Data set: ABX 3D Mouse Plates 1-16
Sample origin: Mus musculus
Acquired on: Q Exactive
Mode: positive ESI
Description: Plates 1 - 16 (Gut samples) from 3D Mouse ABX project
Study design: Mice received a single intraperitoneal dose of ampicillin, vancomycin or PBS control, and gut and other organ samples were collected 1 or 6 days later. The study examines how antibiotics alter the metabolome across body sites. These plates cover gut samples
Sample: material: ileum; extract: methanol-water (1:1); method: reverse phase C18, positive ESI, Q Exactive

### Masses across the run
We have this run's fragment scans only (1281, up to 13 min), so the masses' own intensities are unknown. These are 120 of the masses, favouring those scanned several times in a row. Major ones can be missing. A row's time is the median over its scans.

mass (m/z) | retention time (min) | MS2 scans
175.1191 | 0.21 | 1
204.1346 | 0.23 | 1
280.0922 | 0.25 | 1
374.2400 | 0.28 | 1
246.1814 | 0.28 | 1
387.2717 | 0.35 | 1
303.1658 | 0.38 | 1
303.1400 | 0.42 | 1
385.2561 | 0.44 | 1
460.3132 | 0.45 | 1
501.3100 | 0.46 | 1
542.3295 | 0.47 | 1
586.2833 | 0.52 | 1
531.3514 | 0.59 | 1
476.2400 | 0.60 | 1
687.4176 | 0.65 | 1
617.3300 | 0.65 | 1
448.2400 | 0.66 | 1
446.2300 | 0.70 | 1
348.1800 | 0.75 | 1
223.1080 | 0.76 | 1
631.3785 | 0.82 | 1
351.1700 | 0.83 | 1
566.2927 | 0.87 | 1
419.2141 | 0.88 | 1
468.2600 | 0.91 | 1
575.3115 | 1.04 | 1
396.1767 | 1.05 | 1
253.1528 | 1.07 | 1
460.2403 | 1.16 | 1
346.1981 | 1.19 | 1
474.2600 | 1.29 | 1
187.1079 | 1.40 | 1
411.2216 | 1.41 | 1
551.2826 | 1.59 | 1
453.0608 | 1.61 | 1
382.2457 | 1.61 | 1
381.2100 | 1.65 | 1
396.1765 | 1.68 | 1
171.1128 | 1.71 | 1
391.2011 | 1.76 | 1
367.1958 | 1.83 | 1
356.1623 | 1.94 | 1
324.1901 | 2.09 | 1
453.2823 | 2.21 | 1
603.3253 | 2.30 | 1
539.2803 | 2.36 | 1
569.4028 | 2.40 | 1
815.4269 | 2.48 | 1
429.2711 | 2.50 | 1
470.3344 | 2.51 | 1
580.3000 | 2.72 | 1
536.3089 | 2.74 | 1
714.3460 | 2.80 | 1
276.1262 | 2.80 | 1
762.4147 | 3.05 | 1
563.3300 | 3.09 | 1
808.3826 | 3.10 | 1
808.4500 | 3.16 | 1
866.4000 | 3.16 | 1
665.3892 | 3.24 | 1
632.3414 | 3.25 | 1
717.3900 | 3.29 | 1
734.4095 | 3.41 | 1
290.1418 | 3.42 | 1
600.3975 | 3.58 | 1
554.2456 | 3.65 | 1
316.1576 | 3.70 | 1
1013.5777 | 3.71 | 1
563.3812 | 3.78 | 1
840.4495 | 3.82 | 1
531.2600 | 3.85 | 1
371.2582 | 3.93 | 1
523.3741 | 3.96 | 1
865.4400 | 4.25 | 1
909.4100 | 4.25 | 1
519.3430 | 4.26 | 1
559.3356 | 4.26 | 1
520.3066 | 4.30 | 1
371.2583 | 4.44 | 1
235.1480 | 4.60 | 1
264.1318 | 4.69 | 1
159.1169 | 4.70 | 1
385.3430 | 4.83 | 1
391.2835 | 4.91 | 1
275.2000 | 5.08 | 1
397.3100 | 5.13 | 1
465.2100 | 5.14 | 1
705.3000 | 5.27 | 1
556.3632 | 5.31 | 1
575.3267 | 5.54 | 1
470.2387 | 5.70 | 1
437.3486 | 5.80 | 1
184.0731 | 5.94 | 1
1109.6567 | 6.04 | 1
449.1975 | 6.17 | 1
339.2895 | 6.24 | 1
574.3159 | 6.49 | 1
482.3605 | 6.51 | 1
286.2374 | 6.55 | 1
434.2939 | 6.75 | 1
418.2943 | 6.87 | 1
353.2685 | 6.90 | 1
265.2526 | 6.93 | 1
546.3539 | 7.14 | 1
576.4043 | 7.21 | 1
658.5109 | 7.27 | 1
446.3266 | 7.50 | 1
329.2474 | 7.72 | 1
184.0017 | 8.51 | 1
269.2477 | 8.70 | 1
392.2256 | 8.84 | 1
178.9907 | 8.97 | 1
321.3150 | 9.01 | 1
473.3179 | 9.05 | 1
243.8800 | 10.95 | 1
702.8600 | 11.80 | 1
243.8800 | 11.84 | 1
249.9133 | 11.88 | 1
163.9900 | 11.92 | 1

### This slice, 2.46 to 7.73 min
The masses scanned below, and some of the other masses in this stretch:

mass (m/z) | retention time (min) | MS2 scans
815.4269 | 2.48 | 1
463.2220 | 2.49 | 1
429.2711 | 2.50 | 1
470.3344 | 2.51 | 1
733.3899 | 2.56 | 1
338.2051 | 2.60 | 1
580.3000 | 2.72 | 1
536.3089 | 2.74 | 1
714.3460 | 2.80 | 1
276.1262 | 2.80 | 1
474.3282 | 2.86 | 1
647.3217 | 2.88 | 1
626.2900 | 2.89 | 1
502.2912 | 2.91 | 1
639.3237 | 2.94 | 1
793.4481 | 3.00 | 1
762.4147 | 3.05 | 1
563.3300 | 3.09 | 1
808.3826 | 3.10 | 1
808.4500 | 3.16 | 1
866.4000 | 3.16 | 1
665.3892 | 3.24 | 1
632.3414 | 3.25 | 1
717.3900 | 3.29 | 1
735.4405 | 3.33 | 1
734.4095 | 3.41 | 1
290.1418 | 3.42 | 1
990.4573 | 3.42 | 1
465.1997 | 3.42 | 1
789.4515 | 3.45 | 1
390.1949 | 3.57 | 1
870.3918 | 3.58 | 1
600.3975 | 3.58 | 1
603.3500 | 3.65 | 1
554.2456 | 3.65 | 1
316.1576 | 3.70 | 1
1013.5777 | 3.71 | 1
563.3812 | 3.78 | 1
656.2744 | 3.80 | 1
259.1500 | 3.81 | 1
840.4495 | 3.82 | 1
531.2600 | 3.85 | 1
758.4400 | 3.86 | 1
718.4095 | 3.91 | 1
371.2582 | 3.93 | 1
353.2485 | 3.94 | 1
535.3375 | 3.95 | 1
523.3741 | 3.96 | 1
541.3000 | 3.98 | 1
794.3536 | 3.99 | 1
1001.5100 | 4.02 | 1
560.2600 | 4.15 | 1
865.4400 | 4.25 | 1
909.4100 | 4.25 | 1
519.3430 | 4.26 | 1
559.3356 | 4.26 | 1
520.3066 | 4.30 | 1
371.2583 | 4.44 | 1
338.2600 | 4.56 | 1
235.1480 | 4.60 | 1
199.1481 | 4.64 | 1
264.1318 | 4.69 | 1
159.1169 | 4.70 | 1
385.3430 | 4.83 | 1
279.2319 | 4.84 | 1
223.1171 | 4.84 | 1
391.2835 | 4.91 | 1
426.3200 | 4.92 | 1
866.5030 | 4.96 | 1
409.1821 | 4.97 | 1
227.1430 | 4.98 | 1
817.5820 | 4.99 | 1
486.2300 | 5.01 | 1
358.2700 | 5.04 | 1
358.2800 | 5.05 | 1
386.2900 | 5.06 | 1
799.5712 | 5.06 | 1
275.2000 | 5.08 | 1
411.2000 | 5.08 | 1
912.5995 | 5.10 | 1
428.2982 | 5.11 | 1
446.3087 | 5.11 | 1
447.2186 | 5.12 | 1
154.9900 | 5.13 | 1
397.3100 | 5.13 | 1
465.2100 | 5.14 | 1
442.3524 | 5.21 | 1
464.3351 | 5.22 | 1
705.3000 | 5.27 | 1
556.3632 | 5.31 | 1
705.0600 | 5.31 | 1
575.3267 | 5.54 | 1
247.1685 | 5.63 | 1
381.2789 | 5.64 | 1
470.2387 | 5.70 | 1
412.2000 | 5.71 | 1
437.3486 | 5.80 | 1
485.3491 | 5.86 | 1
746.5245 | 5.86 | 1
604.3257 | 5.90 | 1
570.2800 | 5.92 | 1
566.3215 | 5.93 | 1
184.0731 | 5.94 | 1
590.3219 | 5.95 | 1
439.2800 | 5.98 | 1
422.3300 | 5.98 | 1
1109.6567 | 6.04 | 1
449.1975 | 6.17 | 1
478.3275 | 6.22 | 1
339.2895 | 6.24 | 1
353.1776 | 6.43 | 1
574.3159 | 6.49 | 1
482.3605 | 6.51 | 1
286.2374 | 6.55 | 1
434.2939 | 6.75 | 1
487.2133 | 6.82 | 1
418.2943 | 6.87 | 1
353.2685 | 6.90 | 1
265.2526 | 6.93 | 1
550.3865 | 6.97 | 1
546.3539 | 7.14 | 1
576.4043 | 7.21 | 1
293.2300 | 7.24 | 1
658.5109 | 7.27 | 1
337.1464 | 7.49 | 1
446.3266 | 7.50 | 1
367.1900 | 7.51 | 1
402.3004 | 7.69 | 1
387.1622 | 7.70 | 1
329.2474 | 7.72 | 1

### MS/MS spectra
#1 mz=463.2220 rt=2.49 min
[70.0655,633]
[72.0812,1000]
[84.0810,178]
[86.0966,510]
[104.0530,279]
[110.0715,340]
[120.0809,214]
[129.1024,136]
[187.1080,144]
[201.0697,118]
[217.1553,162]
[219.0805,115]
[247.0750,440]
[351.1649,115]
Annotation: By mass alone: 120.0809 C8H10N+, 110.0715 C5H8N3+, 86.0966 C5H12N+, 84.0810 C5H10N+, 72.0812 C4H10N+, 70.0655 C4H8N+. Possible markers: 120.0809 (phenylalanine immonium), 110.0715 (histidine immonium), 86.0966 (leucine or isoleucine immonium). Tentative formulas, best first: C19H35N4O7S+, score 0.40. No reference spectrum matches.

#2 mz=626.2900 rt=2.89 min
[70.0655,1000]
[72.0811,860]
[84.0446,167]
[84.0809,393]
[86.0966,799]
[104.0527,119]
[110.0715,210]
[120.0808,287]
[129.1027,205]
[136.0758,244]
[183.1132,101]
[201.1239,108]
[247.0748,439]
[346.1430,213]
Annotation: By mass alone: 136.0758 C8H10NO+, 120.0808 C8H10N+, 110.0715 C5H8N3+, 86.0966 C5H12N+, 84.0809 C5H10N+, 84.0446 C4H6NO+, 72.0811 C4H10N+, 70.0655 C4H8N+. Possible markers: 136.0758 (tyrosine immonium), 120.0808 (phenylalanine immonium), 110.0715 (histidine immonium). Tentative formulas, best first: C33H44N3O7S+, score 0.09. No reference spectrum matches.

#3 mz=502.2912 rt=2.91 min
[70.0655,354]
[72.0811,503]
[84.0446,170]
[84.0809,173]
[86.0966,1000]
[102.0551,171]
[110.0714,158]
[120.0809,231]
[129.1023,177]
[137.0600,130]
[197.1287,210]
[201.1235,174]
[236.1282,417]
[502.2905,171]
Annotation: Ion C27H40N3O6+, likely [M+H]+ of C27H39N3O6; structure open.
Possible structures for C27H39N3O6 [M+H]+ (probability):
COc1cc(CCC(=O)NCCCCNCCCNC(=O)CCc2ccc(O)c(OC)c2)ccc1O (in silico) 7%
COc1cc(CCC(=O)NCCCN(CCCCN)C(=O)CCc2ccc(O)c(OC)c2)ccc1O (in silico) 3%
other 90%
Peak assignments:
m/z 70.0655 C4H8N+
m/z 72.0811 C4H10N+
m/z 84.0446 C4H6NO+
m/z 84.0809 C5H10N+
m/z 86.0966 C5H12N+
m/z 102.0551 C4H8NO2+
m/z 110.0714 C5H8N3+
m/z 120.0809 C8H10N+
m/z 137.0600 C8H9O2+
m/z 197.1287 C10H17N2O2+
m/z 201.1235 C9H17N2O3+
m/z 236.1282 C13H18NO3+
m/z 502.2905 C27H40N3O6+ precursor

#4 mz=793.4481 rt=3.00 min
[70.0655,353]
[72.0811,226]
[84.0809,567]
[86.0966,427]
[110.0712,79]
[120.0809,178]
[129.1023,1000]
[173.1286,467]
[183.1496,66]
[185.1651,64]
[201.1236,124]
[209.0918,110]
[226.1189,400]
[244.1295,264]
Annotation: Ion C37H61N8O11+, likely [M+H]+ of C37H60N8O11; structure open.
Peak assignments:
m/z 70.0655 C4H8N+
m/z 72.0811 C4H10N+
m/z 84.0809 C5H10N+
m/z 86.0966 C5H12N+
m/z 110.0712 C5H8N3+
m/z 120.0809 C8H10N+
m/z 173.1286 C8H17N2O2+
m/z 183.1496 C10H19N2O+
m/z 185.1651 C10H21N2O+
m/z 201.1236 C9H17N2O3+
m/z 209.0918 C10H13N2O3+
m/z 226.1189 C10H16N3O3+
m/z 244.1295 C10H18N3O4+

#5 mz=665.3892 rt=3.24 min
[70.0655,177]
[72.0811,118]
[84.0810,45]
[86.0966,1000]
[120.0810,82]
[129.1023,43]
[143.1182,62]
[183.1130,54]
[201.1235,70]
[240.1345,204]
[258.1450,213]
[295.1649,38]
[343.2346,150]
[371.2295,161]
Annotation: By mass alone: 143.1182 C7H15N2O+, 120.0810 C8H10N+, 86.0966 C5H12N+, 72.0811 C4H10N+, 70.0655 C4H8N+. Possible markers: 86.0966 (leucine or isoleucine immonium), 70.0655 (proline immonium). Formula: undetermined. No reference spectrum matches.

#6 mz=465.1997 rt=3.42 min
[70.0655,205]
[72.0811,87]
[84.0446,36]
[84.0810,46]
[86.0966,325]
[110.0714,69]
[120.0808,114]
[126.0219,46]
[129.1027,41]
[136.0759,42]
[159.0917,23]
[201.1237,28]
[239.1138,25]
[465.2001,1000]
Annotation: Ion C24H30N2NaO6+, likely [M+Na]+ of C24H30N2O6; structure open. Likely class: Cinnamic acids and derivatives. Another ion of the same compound would help confirm this.
Peak assignments:
m/z 70.0655 C4H8N+
m/z 72.0811 C4H10N+
m/z 84.0446 C4H6NO+
m/z 84.0810 C5H10N+
m/z 86.0966 C5H12N+
m/z 120.0808 C8H10N+
m/z 136.0759 C8H10NO+
m/z 159.0917 C10H11N2+
m/z 201.1237 C9H17N2O3+
m/z 465.2001 C24H30N2NaO6+ precursor

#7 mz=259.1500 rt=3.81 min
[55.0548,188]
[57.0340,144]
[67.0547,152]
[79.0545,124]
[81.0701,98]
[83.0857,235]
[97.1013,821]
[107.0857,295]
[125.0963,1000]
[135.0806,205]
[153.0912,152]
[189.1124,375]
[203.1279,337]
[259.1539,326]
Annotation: By mass alone: 107.0857 C8H11+, 97.1013 C7H13+, 83.0857 C6H11+, 81.0701 C6H9+, 79.0545 C6H7+, 67.0547 C5H7+, 57.0340 C3H5O+, 55.0548 C4H7+. Formula: undetermined. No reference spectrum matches.

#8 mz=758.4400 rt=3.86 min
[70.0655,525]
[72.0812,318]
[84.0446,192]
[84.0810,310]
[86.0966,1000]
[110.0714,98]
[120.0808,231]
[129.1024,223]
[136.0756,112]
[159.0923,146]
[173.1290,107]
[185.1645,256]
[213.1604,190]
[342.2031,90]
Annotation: By mass alone: 173.1290 C8H17N2O2+, 159.0923 C10H11N2+, 136.0756 C8H10NO+, 120.0808 C8H10N+, 110.0714 C5H8N3+, 86.0966 C5H12N+, 84.0810 C5H10N+, 84.0446 C4H6NO+, 72.0812 C4H10N+, 70.0655 C4H8N+. Possible markers: 120.0808 (phenylalanine immonium), 86.0966 (leucine or isoleucine immonium), 84.0810 (lysine or pipecolate immonium). Formula: undetermined. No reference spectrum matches.

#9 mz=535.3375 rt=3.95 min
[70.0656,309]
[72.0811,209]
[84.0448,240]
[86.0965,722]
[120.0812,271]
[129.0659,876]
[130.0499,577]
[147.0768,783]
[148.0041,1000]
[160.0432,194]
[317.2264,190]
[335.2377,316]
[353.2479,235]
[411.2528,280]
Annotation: Ion C29H47N2O7+, likely [M+H]+ of C29H46N2O7; structure open. Likely class: Steroids and steroid derivatives.
Possible structures for C29H46N2O7 [M+H]+ (probability):
CC(CCC(=O)NC(CCC(N)=O)C(=O)O)C1CCC2C3C(=O)CC4CC(O)CCC4(C)C3CC(O)C12C (in silico) 14%
other 86%
Peak assignments:
m/z 70.0656 C4H8N+
m/z 72.0811 C4H10N+
m/z 84.0448 C4H6NO+
m/z 86.0965 C5H12N+
m/z 120.0812 C8H10N+
m/z 129.0659 C5H9N2O2+
m/z 130.0499 C5H8NO3+
m/z 147.0768 C5H11N2O3+
m/z 353.2479 C24H33O2+
m/z 411.2528 C26H35O4+

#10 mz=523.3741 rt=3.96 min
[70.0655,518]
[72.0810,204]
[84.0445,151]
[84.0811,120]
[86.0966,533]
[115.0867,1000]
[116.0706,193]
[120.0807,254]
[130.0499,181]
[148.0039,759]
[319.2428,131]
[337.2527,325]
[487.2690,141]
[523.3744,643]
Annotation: By mass alone: 130.0499 C5H8NO3+, 120.0807 C8H10N+, 116.0706 C5H10NO2+, 115.0867 C5H11N2O+, 86.0966 C5H12N+, 84.0811 C5H10N+, 84.0445 C4H6NO+, 72.0810 C4H10N+, 70.0655 C4H8N+. Possible markers: 120.0807 (phenylalanine immonium), 86.0966 (leucine or isoleucine immonium), 84.0445 (glutamate or glutamine fragment). Formula: undetermined. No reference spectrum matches.

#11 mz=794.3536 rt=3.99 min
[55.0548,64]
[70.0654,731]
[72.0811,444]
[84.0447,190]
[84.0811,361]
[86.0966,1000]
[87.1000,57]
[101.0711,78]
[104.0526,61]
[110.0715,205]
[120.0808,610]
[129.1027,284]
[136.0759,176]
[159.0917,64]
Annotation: Ion C37H53N7NaO9S+, likely [M+Na]+ of C37H53N7O9S; structure open. Another ion of the same compound would help confirm this.
Peak assignments:
m/z 55.0548 C4H7+
m/z 70.0654 C4H8N+
m/z 72.0811 C4H10N+
m/z 84.0447 C4H6NO+
m/z 84.0811 C5H10N+
m/z 86.0966 C5H12N+
m/z 101.0711 C4H9N2O+
m/z 104.0526 C4H10NS+
m/z 110.0715 C5H8N3+
m/z 120.0808 C8H10N+
m/z 136.0759 C8H10NO+
m/z 159.0917 C10H11N2+

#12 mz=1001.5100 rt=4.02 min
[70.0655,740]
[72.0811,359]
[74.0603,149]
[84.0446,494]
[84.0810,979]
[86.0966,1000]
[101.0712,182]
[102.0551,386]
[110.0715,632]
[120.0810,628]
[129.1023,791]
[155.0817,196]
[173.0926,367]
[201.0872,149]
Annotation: Ion C48H70N10NaO12+, likely [2M+Na]+ of C24H35N5O6; structure open. Another ion of the same compound would help confirm this.
Peak assignments:
m/z 70.0655 C4H8N+
m/z 72.0811 C4H10N+
m/z 74.0603 C3H8NO+
m/z 84.0446 C4H6NO+
m/z 84.0810 C5H10N+
m/z 86.0966 C5H12N+
m/z 101.0712 C4H9N2O+
m/z 102.0551 C4H8NO2+
m/z 110.0715 C5H8N3+
m/z 120.0810 C8H10N+
m/z 155.0817 C7H11N2O2+
m/z 173.0926 C7H13N2O3+
m/z 201.0872 C8H13N2O4+

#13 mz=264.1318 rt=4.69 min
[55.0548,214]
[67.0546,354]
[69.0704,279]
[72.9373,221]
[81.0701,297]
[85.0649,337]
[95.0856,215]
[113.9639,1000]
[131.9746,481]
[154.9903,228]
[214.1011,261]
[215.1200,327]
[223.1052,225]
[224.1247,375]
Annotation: By mass alone: 95.0856 C7H11+, 85.0649 C5H9O+, 81.0701 C6H9+, 69.0704 C5H9+, 67.0546 C5H7+, 55.0548 C4H7+. Formula: undetermined. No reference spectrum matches.

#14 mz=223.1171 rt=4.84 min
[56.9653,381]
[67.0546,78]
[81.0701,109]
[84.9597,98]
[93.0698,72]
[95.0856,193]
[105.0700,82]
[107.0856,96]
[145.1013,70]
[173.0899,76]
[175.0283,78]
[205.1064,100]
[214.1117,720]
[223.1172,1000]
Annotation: Tentative composition C9H19O6+. This spectrum alone may not be enough to confirm it.

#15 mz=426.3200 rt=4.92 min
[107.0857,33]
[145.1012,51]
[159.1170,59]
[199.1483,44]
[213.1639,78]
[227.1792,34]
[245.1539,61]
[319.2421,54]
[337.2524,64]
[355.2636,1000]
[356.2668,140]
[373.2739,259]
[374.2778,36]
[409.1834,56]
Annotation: [M+NH4]+ of cholic acid (C24H40O5); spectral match. C1(C(C)CCC(=O)O)CCC2C3C(O)CC4CC(O)CCC4(C)C3CC(O)C12C. Class: Steroids and steroid derivatives.
Peak assignments:
m/z 107.0857 C8H11+
m/z 145.1012 C11H13+
m/z 159.1170 C12H15+
m/z 199.1483 C15H19+
m/z 213.1639 C16H21+
m/z 227.1792 C17H23+
m/z 337.2524 C24H33O+
m/z 355.2636 C24H35O2+
m/z 373.2739 C24H37O3+ (loss of 2 H2O + NH3)

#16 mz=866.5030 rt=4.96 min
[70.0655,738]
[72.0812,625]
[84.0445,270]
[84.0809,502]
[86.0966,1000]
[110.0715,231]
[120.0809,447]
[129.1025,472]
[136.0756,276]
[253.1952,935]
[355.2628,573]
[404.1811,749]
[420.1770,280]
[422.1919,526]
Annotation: By mass alone: 136.0756 C8H10NO+, 120.0809 C8H10N+, 110.0715 C5H8N3+, 86.0966 C5H12N+, 84.0809 C5H10N+, 84.0445 C4H6NO+, 72.0812 C4H10N+, 70.0655 C4H8N+. Possible markers: 136.0756 (tyrosine immonium), 120.0809 (phenylalanine immonium), 110.0715 (histidine immonium). Formula: undetermined. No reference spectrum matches.

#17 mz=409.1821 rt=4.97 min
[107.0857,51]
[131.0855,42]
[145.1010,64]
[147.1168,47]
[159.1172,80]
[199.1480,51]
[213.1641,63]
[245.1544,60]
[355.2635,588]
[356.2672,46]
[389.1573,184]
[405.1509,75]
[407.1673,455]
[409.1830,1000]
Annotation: By mass alone: 159.1172 C12H15+, 147.1168 C11H15+, 145.1010 C11H13+, 131.0855 C10H11+, 107.0857 C8H11+. Formula: undetermined. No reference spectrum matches.

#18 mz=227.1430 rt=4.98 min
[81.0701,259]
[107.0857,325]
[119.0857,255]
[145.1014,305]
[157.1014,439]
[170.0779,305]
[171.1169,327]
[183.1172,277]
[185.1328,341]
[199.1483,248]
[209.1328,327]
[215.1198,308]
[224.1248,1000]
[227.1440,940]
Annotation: Composition C16H19O+; not identified further.
Peak assignments:
m/z 81.0701 C6H9+
m/z 107.0857 C8H11+
m/z 119.0857 C9H11+
m/z 145.1014 C11H13+ (loss of C5H6O)
m/z 157.1014 C12H13+ (loss of C4H6O)
m/z 171.1169 C13H15+ (loss of C3H4O)
m/z 183.1172 C14H15+ (loss of C2H4O)
m/z 185.1328 C14H17+ (loss of C2H2O)
m/z 199.1483 C15H19+ (loss of CO)
m/z 209.1328 C16H17+ (loss of H2O)
m/z 227.1440 C16H19O+ precursor

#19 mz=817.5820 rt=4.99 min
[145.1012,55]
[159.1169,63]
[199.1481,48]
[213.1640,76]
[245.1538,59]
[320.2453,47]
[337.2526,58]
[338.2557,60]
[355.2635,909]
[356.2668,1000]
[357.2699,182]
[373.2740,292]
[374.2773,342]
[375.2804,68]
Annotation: Appears at about the same time as scan 15, and together they fit one molecule, C24H40O5, as [M+NH4]+ there and [2M+H]+ here. So this ion is probably C48H81O10+.

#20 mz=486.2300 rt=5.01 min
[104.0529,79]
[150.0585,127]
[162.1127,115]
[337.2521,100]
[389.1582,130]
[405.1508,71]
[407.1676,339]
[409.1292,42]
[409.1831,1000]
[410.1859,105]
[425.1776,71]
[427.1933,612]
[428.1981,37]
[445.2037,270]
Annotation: By mass alone: 162.1127 C7H16NO3+. Tentative formulas, best first: C27H36NO5S+, score 0.21. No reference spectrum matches.

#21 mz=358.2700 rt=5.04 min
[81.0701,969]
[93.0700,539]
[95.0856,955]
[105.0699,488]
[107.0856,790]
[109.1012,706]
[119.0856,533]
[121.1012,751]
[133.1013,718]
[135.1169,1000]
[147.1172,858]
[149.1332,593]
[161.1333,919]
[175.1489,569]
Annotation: Tentative formulas, best first: C18H36N3O4+, score 0.53. If right, neutral C18H35N3O4, [M+H]+. If C18H36N3O4+: peaks explained: 175.1489 C13H19+, 161.1333 C12H17+, 149.1332 C11H17+, 147.1172 C11H15+, 135.1169 C10H15+, 133.1013 C10H13+, 121.1012 C9H13+, 119.0856 C9H11+, 109.1012 C8H13+, 107.0856 C8H11+, 105.0699 C8H9+, 95.0856 C7H11+, 93.0700 C7H9+, 81.0701 C6H9+. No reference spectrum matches.

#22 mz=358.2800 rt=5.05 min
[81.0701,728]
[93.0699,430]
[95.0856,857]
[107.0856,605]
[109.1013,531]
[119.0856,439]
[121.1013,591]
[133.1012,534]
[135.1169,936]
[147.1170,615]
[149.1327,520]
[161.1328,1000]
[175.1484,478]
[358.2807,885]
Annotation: By mass alone: 149.1327 C11H17+, 147.1170 C11H15+, 135.1169 C10H15+, 133.1012 C10H13+, 121.1013 C9H13+, 119.0856 C9H11+, 109.1013 C8H13+, 107.0856 C8H11+, 95.0856 C7H11+, 93.0699 C7H9+, 81.0701 C6H9+. Formula: undetermined. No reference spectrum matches.

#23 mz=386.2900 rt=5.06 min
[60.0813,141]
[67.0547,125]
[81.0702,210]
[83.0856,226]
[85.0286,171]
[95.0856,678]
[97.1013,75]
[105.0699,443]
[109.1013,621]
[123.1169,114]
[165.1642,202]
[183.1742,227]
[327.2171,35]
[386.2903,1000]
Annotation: Tentatively the lipid CAR 14:1;O (C21H39NO5, [M+H]+).
Peak assignments:
m/z 60.0813 C3H10N+
m/z 67.0547 C5H7+
m/z 81.0702 C6H9+
m/z 83.0856 C6H11+
m/z 85.0286 C4H5O2+
m/z 95.0856 C7H11+
m/z 97.1013 C7H13+
m/z 105.0699 C8H9+
m/z 109.1013 C8H13+
m/z 123.1169 C9H15+
m/z 165.1642 C12H21+
m/z 183.1742 C12H23O+
m/z 327.2171 C18H31O5+ (loss of C3H9N)
m/z 386.2903 C21H40NO5+ precursor

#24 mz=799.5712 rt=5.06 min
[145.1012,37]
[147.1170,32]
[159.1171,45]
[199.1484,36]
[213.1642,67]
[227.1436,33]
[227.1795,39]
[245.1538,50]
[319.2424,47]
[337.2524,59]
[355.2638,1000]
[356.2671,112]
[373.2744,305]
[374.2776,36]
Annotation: Tentative composition C48H79O9+. Another ion of the same compound would help confirm this.
Peak assignments:
m/z 159.1171 C12H15+
m/z 213.1642 C16H21+
m/z 245.1538 C16H21O2+
m/z 319.2424 C24H31+
m/z 337.2524 C24H33O+
m/z 355.2638 C24H35O2+
m/z 373.2744 C24H37O3+

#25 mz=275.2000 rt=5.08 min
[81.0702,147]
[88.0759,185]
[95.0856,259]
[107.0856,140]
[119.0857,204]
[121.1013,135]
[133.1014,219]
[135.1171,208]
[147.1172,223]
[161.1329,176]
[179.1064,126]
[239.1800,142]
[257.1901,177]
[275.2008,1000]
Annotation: Losses from the precursor: H2O to 257.1901, 2 H2O to 239.1800. By mass alone: 161.1329 C12H17+, 147.1172 C11H15+, 135.1171 C10H15+, 133.1014 C10H13+, 121.1013 C9H13+, 119.0857 C9H11+, 107.0856 C8H11+, 95.0856 C7H11+, 81.0702 C6H9+. Formula: undetermined. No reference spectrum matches.

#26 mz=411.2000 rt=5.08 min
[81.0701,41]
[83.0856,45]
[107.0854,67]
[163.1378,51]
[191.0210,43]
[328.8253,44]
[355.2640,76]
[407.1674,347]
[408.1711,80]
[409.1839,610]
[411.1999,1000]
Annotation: By mass alone: 107.0854 C8H11+, 83.0856 C6H11+, 81.0701 C6H9+. Formula: undetermined. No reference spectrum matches.

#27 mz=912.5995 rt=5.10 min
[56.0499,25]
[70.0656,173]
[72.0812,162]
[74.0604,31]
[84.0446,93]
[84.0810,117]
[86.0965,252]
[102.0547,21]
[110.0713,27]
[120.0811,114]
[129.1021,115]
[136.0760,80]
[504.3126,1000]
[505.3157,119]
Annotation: By mass alone: 136.0760 C8H10NO+, 120.0811 C8H10N+, 86.0965 C5H12N+, 84.0810 C5H10N+, 84.0446 C4H6NO+, 72.0812 C4H10N+, 70.0656 C4H8N+. Possible markers: 86.0965 (leucine or isoleucine immonium), 70.0656 (proline immonium). Formula: undetermined. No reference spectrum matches.

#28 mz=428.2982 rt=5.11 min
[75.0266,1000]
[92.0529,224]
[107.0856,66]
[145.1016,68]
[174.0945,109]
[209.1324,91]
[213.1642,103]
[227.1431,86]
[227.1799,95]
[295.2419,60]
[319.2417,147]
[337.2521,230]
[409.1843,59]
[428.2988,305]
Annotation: Tentative composition C27H42NOS+.
Possible structures for C27H45NO3S [M+H-2H2O]+ (probability):
CSCCNC(=O)CCC(C)C1CCC2C3C=CC4CC(O)CCC4(C)C3CC(O)C12C (in silico) 19%
other 81%
Peak assignments:
m/z 75.0266 C3H7S+
m/z 92.0529 C3H10NS+
m/z 107.0856 C8H11+
m/z 145.1016 C11H13+
m/z 174.0945 C8H16NOS+
m/z 209.1324 C16H17+
m/z 213.1642 C16H21+
m/z 227.1431 C16H19O+
m/z 227.1799 C17H23+
m/z 295.2419 C22H31+
m/z 319.2417 C24H31+
m/z 337.2521 C24H33O+ (loss of C3H9NS)
m/z 428.2988 C27H42NOS+ precursor

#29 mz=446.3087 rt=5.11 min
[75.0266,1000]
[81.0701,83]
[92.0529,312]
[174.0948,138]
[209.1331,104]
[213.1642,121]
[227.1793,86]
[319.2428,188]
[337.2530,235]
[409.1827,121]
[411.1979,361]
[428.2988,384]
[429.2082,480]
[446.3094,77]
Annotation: [M+H-2H2O]+ of C27H47NO4S; best candidate, uncertain: CSCCNC(=O)CCC(C)C1CCC2C3C(O)CC4CC(O)CCC4(C)C3CC(O)C12C.
Possible structures for C27H47NO4S [M+H-2H2O]+ (probability):
CSCCNC(=O)CCC(C)C1CCC2C3C(O)CC4CC(O)CCC4(C)C3CC(O)C12C 66%
other 34%
Peak assignments:
m/z 75.0266 C3H7S+
m/z 81.0701 C6H9+
m/z 92.0529 C3H10NS+
m/z 174.0948 C8H16NOS+
m/z 209.1331 C16H17+
m/z 213.1642 C16H21+
m/z 227.1793 C17H23+
m/z 319.2428 C24H31+
m/z 337.2530 C24H33O+
m/z 428.2988 C27H42NOS+ (loss of H2O)
m/z 446.3094 C27H44NO2S+ precursor

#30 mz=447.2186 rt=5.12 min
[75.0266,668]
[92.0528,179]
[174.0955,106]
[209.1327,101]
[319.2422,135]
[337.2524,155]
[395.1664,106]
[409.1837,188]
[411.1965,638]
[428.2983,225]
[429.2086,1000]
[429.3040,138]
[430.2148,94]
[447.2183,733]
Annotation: Losses from the precursor: H2O to 429.2086. Formula: undetermined. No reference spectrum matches.

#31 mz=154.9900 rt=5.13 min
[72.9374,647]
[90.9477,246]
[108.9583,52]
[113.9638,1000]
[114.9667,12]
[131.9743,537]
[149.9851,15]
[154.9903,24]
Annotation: Reads as inorganic or metal-containing ion.

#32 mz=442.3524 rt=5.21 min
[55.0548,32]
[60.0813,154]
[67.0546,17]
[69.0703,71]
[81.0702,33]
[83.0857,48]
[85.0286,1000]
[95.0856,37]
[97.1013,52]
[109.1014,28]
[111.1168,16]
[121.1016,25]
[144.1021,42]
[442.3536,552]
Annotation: acylcarnitine; CAR 18:1;O; C25H47NO5; [M+H]+. Only the carbons, unsaturation and extra oxygens of the chain are known.
Peak assignments:
m/z 60.0813 C3H10N+
m/z 69.0703 C5H9+
m/z 83.0857 C6H11+
m/z 85.0286 C4H5O2+
m/z 97.1013 C7H13+
m/z 144.1021 C7H14NO2+
m/z 442.3536 C25H48NO5+ precursor

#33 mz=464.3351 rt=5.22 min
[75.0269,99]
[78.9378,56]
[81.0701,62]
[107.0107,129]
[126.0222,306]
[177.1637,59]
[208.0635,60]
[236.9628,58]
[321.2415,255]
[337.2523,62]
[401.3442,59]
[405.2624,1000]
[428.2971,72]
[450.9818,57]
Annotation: Elutes with scan 32, and together they fit one molecule, C25H47NO5, as [M+H]+ there and [M+Na]+ here. Tentatively the lipid CAR 18:1;O (C25H47NO5, [M+Na]+).
Peak assignments:
m/z 81.0701 C6H9+
m/z 107.0107 C4H4NaO2+
m/z 177.1637 C13H21+
m/z 337.2523 C24H33O+
m/z 405.2624 C22H38NaO5+ (loss of C3H9N)

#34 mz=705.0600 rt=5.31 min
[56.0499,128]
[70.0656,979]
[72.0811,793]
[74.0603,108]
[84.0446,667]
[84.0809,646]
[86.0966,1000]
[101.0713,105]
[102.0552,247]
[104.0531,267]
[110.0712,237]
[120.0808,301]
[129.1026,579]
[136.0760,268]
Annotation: By mass alone: 136.0760 C8H10NO+, 120.0808 C8H10N+, 110.0712 C5H8N3+, 102.0552 C4H8NO2+, 101.0713 C4H9N2O+, 86.0966 C5H12N+, 84.0809 C5H10N+, 84.0446 C4H6NO+, 74.0603 C3H8NO+, 72.0811 C4H10N+, 70.0656 C4H8N+, 56.0499 C3H6N+. Possible markers: 136.0760 (tyrosine immonium), 120.0808 (phenylalanine immonium), 110.0712 (histidine immonium). Formula: undetermined. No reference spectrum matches.

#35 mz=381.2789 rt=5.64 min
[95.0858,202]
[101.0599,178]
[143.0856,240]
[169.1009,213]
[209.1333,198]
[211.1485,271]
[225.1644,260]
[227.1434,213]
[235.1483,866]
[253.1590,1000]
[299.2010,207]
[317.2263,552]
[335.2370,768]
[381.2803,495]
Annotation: Tentative composition C26H37O2+. Another ion of the same compound would help confirm this.
Peak assignments:
m/z 95.0858 C7H11+
m/z 101.0599 C5H9O2+
m/z 143.0856 C11H11+
m/z 169.1009 C13H13+
m/z 209.1333 C16H17+
m/z 211.1485 C16H19+
m/z 225.1644 C17H21+
m/z 227.1434 C16H19O+
m/z 235.1483 C18H19+
m/z 253.1590 C18H21O+
m/z 299.2010 C20H27O2+ (loss of C6H10)
m/z 317.2263 C24H29+
m/z 335.2370 C24H31O+ (loss of C2H6O)
m/z 381.2803 C26H37O2+ precursor

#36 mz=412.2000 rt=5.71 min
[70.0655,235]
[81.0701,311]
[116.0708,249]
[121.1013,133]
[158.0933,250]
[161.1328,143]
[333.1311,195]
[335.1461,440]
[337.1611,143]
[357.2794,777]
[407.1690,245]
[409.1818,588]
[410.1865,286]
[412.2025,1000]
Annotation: By mass alone: 161.1328 C12H17+, 121.1013 C9H13+, 116.0708 C5H10NO2+, 81.0701 C6H9+, 70.0655 C4H8N+. Possible markers: 70.0655 (proline immonium). Formula: undetermined. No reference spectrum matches.

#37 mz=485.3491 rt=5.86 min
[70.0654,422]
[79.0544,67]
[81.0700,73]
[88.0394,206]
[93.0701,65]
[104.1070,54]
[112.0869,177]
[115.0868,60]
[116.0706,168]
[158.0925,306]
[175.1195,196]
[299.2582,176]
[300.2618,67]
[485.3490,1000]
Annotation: Tentatively the lipid FA 22:6 amide of arginine (C28H44N4O3, [M+H]+).
Peak assignments:
m/z 70.0654 C4H8N+
m/z 79.0544 C6H7+
m/z 81.0700 C6H9+
m/z 88.0394 C3H6NO2+
m/z 93.0701 C7H9+
m/z 104.1070 C5H14NO+
m/z 112.0869 C5H10N3+
m/z 115.0868 C5H11N2O+
m/z 116.0706 C5H10NO2+
m/z 158.0925 C6H12N3O2+
m/z 175.1195 C6H15N4O2+
m/z 299.2582 C18H35O3+
m/z 485.3490 C28H45N4O3+ precursor

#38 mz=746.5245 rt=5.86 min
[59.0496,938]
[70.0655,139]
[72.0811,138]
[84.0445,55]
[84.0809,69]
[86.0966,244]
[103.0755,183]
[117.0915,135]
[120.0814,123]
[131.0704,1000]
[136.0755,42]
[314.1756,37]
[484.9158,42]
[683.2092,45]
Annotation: Tentative composition C36H76NO14+.
Peak assignments:
m/z 59.0496 C3H7O+
m/z 103.0755 C5H11O2+
m/z 117.0915 C6H13O2+
m/z 131.0704 C6H11O3+

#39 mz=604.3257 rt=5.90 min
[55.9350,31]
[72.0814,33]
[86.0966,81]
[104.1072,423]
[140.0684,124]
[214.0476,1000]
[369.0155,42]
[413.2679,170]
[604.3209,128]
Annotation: Ion C34H47NNaO7+, likely [M+Na]+ of C34H47NO7; structure open.
Possible structures for C34H47NO7 [M+Na]+ (probability):
CC(CCC(=O)O)C1CCC2C3C(O)CC4CC(OC(=O)CC5C(=O)Nc6ccccc65)CCC4(C)C3CC(O)C12C (in silico) 17%
other 83%
Peak assignments:
m/z 86.0966 C5H12N+
m/z 104.1072 C5H14NO+
m/z 140.0684 C5H11NNaO2+
m/z 214.0476 C10H9NNaO3+
m/z 604.3209 C34H47NNaO7+ precursor

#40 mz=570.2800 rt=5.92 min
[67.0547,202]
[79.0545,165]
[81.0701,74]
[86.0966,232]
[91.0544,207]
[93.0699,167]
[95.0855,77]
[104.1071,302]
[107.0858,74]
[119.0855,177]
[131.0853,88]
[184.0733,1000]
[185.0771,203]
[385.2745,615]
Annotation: By mass alone: 131.0853 C10H11+, 119.0855 C9H11+, 107.0858 C8H11+, 104.1071 C5H14NO+, 95.0855 C7H11+, 93.0699 C7H9+, 91.0544 C7H7+, 86.0966 C5H12N+, 81.0701 C6H9+, 79.0545 C6H7+, 67.0547 C5H7+. Possible markers: 104.1071 (choline), 91.0544 (benzyl or tropylium). Formula: undetermined. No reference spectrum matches.

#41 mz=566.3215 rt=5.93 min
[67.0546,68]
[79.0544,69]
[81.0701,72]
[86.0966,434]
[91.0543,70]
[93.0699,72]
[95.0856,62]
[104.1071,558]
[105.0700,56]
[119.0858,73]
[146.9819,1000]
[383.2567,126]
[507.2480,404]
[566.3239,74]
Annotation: Ion C28H50NNaO7P+, likely [M+Na]+ of C28H50NO7P; structure open. Likely class: Glycerophospholipids.
Peak assignments:
m/z 67.0546 C5H7+
m/z 79.0544 C6H7+
m/z 81.0701 C6H9+
m/z 86.0966 C5H12N+
m/z 91.0543 C7H7+
m/z 93.0699 C7H9+
m/z 95.0856 C7H11+
m/z 104.1071 C5H14NO+
m/z 105.0700 C8H9+
m/z 119.0858 C9H11+
m/z 146.9819 C2H5NaO4P+
m/z 507.2480 C25H41NaO7P+ (loss of C3H9N)
m/z 566.3239 C28H50NNaO7P+ precursor

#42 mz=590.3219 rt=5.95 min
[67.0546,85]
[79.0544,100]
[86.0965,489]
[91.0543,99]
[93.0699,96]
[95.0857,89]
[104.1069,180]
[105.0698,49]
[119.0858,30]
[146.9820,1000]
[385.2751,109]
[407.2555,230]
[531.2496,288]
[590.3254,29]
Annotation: Tentatively the lipid LPC 22:6 (C30H50NO7P, [M+Na]+).
Peak assignments:
m/z 67.0546 C5H7+
m/z 79.0544 C6H7+
m/z 86.0965 C5H12N+
m/z 91.0543 C7H7+
m/z 93.0699 C7H9+
m/z 95.0857 C7H11+
m/z 104.1069 C5H14NO+
m/z 105.0698 C8H9+
m/z 146.9820 C2H5NaO4P+
m/z 385.2751 C25H37O3+
m/z 531.2496 C27H41NaO7P+ (loss of C3H9N)
m/z 590.3254 C30H50NNaO7P+ precursor

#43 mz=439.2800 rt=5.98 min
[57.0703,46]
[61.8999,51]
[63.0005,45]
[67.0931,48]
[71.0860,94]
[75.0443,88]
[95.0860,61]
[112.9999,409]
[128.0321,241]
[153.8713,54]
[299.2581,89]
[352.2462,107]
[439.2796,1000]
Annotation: Tentative composition C21H40N2NaO6+. A better scan would help confirm this.
Peak assignments:
m/z 57.0703 C4H9+
m/z 71.0860 C5H11+
m/z 75.0443 C3H7O2+
m/z 95.0860 C7H11+
m/z 128.0321 C3H7NNaO3+
m/z 299.2581 C18H35O3+
m/z 352.2462 C18H35NNaO4+ (loss of C3H5NO2)
m/z 439.2796 C21H40N2NaO6+ precursor

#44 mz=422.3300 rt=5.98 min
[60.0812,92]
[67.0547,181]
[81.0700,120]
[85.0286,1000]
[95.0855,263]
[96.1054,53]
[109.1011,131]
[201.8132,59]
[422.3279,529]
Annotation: By mass alone: 109.1011 C8H13+, 95.0855 C7H11+, 85.0286 C4H5O2+, 81.0700 C6H9+, 67.0547 C5H7+, 60.0812 C3H10N+. Possible markers: 85.0286 (the acylcarnitine marker). Tentative formulas, best first: C22H48NO4S+, score 0.30. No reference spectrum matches.

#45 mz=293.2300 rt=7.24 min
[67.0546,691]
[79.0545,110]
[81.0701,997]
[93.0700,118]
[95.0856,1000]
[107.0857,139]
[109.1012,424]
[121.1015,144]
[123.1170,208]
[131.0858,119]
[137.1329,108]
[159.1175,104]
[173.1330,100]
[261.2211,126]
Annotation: By mass alone: 137.1329 C10H17+, 123.1170 C9H15+, 121.1015 C9H13+, 109.1012 C8H13+, 107.0857 C8H11+, 95.0856 C7H11+, 93.0700 C7H9+, 81.0701 C6H9+, 79.0545 C6H7+, 67.0546 C5H7+. Tentative formulas, best first: C19H33S+, score 0.24. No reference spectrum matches.

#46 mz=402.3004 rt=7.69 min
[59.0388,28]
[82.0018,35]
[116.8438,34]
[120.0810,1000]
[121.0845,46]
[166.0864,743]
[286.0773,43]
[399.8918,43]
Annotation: Tentatively the lipid FA 16:1 amide of phenylalanine (C25H39NO3, [M+H]+).
Peak assignments:
m/z 120.0810 C8H10N+
m/z 166.0864 C9H12NO2+

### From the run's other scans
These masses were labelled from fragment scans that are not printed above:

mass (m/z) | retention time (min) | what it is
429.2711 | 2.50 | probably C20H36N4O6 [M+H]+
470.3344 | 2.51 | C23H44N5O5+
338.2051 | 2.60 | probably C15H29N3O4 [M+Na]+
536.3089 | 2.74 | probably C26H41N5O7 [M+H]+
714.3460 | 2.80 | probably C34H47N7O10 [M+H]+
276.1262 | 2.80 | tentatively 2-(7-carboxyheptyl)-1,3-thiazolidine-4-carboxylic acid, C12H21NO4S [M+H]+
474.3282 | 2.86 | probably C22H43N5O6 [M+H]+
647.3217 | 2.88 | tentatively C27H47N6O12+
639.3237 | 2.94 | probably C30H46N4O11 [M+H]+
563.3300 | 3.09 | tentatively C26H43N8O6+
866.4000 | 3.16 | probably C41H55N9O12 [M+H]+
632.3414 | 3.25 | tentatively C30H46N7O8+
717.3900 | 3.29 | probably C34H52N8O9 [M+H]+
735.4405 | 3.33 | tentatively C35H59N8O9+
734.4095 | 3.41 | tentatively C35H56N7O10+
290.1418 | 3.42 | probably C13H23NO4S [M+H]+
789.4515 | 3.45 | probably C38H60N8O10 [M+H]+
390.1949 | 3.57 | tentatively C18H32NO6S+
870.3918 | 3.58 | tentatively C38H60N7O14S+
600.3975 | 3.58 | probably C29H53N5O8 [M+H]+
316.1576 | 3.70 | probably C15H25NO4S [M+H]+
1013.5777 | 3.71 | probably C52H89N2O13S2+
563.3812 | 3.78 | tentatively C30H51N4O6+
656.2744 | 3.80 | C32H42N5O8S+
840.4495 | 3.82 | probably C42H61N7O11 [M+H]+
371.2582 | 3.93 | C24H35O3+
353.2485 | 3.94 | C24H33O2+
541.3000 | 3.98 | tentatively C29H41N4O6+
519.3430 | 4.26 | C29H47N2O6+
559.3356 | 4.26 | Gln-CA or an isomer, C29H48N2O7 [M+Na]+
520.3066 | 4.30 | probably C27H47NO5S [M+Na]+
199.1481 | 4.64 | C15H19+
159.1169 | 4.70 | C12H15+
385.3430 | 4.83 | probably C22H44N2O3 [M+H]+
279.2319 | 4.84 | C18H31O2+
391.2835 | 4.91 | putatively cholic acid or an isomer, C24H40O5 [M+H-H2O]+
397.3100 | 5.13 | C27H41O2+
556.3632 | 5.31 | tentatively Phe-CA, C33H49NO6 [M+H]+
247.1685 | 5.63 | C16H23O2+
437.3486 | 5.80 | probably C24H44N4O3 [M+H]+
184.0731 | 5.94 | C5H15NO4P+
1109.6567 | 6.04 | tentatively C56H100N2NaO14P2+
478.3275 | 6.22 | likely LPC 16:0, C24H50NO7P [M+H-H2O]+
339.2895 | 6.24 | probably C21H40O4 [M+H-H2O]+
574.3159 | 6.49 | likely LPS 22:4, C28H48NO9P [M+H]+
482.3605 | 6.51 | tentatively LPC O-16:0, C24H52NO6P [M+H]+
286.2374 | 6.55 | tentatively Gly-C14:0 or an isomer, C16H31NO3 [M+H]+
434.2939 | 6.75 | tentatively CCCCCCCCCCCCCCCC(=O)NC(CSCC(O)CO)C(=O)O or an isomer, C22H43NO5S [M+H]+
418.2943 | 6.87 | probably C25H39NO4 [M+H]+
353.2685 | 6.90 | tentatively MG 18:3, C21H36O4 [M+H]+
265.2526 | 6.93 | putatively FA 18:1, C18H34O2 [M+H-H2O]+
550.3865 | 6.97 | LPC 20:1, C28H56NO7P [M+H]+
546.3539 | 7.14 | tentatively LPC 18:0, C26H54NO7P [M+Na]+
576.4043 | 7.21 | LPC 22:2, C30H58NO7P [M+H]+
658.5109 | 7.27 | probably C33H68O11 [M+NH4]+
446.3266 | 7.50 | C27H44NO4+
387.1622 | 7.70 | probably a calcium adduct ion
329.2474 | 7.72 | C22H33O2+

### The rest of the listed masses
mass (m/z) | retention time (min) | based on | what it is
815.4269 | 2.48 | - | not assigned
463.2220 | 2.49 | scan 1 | not assigned
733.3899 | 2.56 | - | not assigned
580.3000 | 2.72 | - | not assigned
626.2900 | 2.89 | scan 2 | not assigned
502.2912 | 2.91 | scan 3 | probably C27H39N3O6 [M+H]+
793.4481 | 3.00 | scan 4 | probably C37H60N8O11 [M+H]+
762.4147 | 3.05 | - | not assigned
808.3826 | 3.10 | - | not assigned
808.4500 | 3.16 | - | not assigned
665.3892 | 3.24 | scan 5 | not assigned
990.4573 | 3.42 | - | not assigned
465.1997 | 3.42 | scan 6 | probably C24H30N2O6 [M+Na]+
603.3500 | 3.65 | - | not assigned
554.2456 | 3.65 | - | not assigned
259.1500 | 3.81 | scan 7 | not assigned
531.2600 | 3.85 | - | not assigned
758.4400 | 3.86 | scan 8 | not assigned
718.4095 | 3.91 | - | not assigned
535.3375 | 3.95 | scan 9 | probably C29H46N2O7 [M+H]+
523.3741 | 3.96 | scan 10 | not assigned
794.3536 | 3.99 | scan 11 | probably C37H53N7O9S [M+Na]+
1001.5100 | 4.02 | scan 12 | probably C24H35N5O6 [2M+Na]+
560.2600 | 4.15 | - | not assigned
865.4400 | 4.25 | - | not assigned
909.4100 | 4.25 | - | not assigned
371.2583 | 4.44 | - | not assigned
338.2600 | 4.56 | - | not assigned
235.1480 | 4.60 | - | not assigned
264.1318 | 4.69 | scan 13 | not assigned
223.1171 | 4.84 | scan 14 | tentatively C9H19O6+
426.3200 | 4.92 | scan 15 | putatively cholic acid, C24H40O5 [M+NH4]+
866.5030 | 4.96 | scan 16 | not assigned
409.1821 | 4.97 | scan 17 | not assigned
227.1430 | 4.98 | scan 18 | C16H19O+
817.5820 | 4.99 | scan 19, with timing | probably [2M+H]+ of the molecule that gives 426.3200 (putatively cholic acid)
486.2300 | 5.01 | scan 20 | not assigned
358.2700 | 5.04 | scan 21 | not assigned
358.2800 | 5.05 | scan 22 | not assigned
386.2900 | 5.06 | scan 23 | tentatively CAR 14:1;O, C21H39NO5 [M+H]+
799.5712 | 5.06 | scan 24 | tentatively C48H79O9+
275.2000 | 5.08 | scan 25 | not assigned
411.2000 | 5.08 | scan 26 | not assigned
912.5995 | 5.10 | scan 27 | not assigned
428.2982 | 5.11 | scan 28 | tentatively C27H42NOS+
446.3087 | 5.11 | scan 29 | tentatively CSCCNC(=O)CCC(C)C1CCC2C3C(O)CC4CC(O)CCC4(C)C3CC(O)C12C, C27H47NO4S [M+H-2H2O]+
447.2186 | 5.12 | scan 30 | not assigned
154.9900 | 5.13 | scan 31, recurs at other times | probably an inorganic or metal-containing ion (perhaps background, or a peak's tail)
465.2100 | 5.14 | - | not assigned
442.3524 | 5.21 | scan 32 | CAR 18:1;O, C25H47NO5 [M+H]+
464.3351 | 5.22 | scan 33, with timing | probably [M+Na]+ of the molecule that gives 442.3524 (CAR 18:1;O)
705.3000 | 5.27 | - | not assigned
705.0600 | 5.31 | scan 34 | not assigned
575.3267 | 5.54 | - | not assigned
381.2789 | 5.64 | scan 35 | tentatively C26H37O2+
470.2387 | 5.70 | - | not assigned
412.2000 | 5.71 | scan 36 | not assigned
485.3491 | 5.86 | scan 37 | tentatively FA 22:6 amide of arginine, C28H44N4O3 [M+H]+
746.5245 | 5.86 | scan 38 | tentatively C36H76NO14+
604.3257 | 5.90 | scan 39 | probably C34H47NO7 [M+Na]+
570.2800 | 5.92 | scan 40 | not assigned
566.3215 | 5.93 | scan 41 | probably C28H50NO7P [M+Na]+
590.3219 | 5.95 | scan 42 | tentatively LPC 22:6, C30H50NO7P [M+Na]+
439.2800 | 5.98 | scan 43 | tentatively C21H40N2NaO6+
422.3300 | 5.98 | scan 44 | not assigned
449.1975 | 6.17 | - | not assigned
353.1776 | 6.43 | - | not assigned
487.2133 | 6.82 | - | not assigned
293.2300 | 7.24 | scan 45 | not assigned
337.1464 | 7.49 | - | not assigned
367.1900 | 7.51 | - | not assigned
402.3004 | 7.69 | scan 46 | tentatively FA 16:1 amide of phenylalanine, C25H39NO3 [M+H]+

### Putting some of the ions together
- At 4.92 min, 2 masses probably come from one molecule, putatively cholic acid (C24H40O5): 426.3200 [M+NH4]+ and 817.5820 [2M+H]+.
- At 5.21 min, 2 masses probably come from one molecule, CAR 18:1;O (C25H47NO5): 442.3524 [M+H]+ and 464.3351 [M+Na]+.